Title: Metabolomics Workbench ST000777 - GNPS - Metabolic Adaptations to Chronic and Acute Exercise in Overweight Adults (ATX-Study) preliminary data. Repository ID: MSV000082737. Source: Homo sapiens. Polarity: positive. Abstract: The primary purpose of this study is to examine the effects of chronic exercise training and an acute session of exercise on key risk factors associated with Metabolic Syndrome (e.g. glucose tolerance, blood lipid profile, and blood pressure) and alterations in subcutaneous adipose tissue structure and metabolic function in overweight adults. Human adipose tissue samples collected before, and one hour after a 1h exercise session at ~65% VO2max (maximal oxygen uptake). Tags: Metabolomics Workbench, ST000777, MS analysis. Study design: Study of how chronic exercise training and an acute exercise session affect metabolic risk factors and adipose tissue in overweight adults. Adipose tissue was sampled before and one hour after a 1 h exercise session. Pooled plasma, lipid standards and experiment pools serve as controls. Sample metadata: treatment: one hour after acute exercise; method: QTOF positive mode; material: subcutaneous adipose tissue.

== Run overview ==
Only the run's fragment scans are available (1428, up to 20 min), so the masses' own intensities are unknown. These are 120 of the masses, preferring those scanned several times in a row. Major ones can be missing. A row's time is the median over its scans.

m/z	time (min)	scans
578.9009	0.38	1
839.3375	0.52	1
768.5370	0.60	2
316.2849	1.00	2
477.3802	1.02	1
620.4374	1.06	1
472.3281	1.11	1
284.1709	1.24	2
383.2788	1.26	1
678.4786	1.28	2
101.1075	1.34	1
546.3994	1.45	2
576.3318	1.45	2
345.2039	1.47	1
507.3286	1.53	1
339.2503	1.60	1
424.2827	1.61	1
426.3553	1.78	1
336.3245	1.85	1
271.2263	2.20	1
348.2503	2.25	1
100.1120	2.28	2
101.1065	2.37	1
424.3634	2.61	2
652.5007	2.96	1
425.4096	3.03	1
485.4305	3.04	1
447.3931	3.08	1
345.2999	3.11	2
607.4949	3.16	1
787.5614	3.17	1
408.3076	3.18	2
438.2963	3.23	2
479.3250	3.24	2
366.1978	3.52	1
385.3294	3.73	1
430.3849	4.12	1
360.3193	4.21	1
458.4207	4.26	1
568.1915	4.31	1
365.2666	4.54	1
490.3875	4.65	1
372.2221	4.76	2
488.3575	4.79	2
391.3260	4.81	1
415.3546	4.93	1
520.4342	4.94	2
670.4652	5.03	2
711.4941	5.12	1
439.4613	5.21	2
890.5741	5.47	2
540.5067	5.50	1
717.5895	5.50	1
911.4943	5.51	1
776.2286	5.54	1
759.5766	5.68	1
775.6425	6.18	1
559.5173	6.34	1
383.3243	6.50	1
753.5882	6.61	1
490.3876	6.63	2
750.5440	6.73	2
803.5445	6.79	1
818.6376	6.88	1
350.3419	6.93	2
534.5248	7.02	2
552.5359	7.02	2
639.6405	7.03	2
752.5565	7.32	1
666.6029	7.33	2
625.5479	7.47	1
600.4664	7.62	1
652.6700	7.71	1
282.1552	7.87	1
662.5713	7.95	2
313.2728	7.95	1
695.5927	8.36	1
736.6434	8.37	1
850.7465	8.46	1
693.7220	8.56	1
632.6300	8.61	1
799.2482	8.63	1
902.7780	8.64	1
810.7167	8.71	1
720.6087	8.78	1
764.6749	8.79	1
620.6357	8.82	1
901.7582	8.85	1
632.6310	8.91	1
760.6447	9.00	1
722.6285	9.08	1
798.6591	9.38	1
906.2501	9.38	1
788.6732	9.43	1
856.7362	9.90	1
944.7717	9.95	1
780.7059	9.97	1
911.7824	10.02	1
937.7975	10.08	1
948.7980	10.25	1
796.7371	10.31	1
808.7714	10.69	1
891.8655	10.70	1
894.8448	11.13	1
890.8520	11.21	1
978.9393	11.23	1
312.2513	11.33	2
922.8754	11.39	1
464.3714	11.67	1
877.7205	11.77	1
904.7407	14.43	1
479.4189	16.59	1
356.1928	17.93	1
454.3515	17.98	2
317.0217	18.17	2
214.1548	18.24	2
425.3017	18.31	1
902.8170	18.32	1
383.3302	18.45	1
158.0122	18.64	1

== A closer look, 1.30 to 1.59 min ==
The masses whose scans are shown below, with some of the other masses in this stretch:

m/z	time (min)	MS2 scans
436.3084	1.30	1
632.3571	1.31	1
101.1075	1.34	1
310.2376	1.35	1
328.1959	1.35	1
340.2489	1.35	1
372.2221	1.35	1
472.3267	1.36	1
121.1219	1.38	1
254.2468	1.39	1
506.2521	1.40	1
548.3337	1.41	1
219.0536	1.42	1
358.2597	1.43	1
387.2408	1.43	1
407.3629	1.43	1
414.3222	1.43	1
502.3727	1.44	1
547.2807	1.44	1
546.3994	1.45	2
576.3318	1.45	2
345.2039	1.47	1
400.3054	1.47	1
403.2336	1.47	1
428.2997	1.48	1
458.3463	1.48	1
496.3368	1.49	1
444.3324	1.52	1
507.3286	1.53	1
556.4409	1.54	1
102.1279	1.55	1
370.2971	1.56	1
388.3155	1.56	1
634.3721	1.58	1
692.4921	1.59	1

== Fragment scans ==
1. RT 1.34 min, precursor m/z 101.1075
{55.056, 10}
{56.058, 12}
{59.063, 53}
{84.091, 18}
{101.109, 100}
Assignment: Tentative composition C5H13N2+. Possibly formed in the source.

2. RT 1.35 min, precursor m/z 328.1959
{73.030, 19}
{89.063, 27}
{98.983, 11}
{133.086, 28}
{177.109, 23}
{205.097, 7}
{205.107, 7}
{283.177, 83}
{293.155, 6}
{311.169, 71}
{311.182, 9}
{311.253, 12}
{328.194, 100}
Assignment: Mass differences fit CH3NO to 283.177. Candidate ion formulas, none certain: C13H30NO8+ 0.67. Top candidate: [M+NH4]+ of C13H26O8. Under C13H30NO8+: assigned ions: 311.169 C13H27O8+, 283.177 C12H27O7+, 133.086 C6H13O3+. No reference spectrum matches.

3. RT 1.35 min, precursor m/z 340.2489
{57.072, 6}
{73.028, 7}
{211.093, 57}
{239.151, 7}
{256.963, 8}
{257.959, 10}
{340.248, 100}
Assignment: Tentative composition C19H34NO4+. This scan alone may not settle the call.

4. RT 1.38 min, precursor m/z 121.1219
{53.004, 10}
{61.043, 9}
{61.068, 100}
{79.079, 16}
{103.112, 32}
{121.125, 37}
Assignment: Tentative composition C6H17O2+. Some main peaks are unassigned, so the spectrum may be mixed.

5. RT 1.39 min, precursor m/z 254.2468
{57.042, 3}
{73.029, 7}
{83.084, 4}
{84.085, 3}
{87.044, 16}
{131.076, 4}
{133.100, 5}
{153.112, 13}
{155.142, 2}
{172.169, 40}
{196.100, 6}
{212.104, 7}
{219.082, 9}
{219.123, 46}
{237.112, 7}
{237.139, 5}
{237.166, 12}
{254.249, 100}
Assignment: No formula scored well. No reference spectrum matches.

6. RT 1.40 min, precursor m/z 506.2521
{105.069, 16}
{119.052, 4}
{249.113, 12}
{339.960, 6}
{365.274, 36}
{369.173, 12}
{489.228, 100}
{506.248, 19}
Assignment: Tentative composition C30H36NO6+. Confidence 0.57.
Fragment ions: 489.228: C30H33O6+; 369.173: C25H23NO2+•; 249.113: C14H17O4+; 105.069: C8H9+

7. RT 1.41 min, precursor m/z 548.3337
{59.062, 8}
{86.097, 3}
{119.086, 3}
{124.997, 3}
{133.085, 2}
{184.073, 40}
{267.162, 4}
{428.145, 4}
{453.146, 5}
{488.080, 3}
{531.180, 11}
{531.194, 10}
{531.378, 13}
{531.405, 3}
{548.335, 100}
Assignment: Small ions: 119.086 C9H11+, 86.097 C5H12N+. No formula scored well. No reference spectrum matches.

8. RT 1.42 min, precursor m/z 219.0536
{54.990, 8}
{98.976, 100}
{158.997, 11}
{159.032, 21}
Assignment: Reads as metal adduct ion. Confidence 0.60.

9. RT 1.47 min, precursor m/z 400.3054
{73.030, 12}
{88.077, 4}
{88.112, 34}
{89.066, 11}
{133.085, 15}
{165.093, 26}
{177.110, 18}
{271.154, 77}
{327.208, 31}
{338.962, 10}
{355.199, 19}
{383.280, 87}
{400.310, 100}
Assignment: Mass differences fit NH3 to 383.280. Candidate ion formulas, none certain: C22H42NO5+ 0.55. Under C22H42NO5+: peaks explained: 383.280 C22H39O5+, 271.154 C14H23O5+. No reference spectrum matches.

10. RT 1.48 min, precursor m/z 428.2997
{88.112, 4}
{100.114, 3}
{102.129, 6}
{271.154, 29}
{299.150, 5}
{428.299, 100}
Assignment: Candidate ion formulas, none certain: C23H42NO6+ 0.67. Under C23H42NO6+: fragment formulas: 299.150 C15H23O6+, 271.154 C14H23O5+, 102.129 C6H16N+, 88.112 C5H14N+. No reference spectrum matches.

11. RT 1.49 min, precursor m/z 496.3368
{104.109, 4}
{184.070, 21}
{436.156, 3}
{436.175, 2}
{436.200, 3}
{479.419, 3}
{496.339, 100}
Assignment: Tentative composition C24H51NO7P+.

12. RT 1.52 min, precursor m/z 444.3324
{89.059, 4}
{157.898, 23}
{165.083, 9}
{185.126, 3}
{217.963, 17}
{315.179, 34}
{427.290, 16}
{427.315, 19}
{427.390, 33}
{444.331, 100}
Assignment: The ion is C24H46NO6+. This scan alone may not settle the call.

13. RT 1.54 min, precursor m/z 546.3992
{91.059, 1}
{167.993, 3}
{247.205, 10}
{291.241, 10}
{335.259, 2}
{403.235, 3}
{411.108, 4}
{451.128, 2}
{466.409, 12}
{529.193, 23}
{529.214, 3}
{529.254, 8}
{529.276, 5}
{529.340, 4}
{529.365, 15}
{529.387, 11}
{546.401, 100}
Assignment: Tentative composition C29H56NO8+. This scan alone may not settle the call.

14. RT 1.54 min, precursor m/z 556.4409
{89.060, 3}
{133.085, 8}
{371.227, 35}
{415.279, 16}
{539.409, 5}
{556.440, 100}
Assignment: Tentatively Octaethylene glycol monododecyl ether, CCCCCCCCCCCCOCCOCCOCCOCCOCCOCCOCCOCCO or a related isomer (C28H58O9, [M+NH4]+). Confidence 0.69. Likely class: Organooxygen compounds.
Fragment ions: 556.440: C28H62NO9+ (precursor); 371.227: C16H35O9+; 133.085: C6H13O3+; 89.060: C4H9O2+

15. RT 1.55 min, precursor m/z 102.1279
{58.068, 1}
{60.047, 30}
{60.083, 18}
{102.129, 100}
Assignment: Tentative composition C6H16N+.

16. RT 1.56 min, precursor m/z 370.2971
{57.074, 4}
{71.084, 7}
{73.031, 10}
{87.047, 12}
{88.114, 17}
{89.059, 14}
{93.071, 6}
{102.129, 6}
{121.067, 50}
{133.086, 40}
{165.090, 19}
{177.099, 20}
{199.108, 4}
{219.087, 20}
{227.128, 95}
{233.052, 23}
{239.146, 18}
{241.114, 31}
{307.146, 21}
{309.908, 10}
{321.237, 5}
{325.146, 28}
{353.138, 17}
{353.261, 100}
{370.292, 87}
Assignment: Small ions: 133.086 C6H13O3+, 93.071 C7H9+, 89.059 C4H9O2+. Commonly read as 133.086 (polyethylene glycol unit), though other structures fit. No formula scored well. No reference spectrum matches.

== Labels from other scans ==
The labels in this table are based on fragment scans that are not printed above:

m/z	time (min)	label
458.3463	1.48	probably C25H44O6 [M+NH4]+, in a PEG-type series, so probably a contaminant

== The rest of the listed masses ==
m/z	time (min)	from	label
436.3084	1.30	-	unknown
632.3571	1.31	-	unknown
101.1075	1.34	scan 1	tentatively C5H13N2+
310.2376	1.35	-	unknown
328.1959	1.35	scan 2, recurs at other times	unknown (perhaps background, or a peak's tail)
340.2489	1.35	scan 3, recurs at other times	tentatively C19H34NO4+ (perhaps background, or a peak's tail)
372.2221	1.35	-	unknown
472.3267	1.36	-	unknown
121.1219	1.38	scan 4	tentatively C6H17O2+ (the spectrum may be mixed)
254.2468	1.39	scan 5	unknown
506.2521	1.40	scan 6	tentatively C30H36NO6+
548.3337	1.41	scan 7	unknown
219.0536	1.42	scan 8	probably a metal adduct ion
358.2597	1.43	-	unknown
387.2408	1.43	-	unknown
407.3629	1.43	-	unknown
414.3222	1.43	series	likely a PEG-type polymer or detergent, one of a series with steps of C2H4O
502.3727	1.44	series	likely a PEG-type polymer or detergent, one of a series with steps of C2H4O
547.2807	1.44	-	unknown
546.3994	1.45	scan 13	tentatively C29H56NO8+, in a PEG-type series, so probably a contaminant
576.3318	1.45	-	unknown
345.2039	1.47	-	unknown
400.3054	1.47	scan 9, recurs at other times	unknown (perhaps background, or a peak's tail)
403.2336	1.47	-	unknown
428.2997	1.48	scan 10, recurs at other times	unknown (perhaps background, or a peak's tail)
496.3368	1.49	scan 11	tentatively C24H51NO7P+
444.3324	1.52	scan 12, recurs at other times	probably C24H46NO6+ (perhaps background, or a peak's tail)
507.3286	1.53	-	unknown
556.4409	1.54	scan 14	tentatively Octaethylene glycol monododecyl ether or an isomer, C28H58O9 [M+NH4]+, usually a lab contaminant
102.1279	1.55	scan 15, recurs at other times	tentatively C6H16N+ (perhaps background, or a peak's tail)
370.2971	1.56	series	likely a PEG-type polymer or detergent, one of a series with steps of C2H4O
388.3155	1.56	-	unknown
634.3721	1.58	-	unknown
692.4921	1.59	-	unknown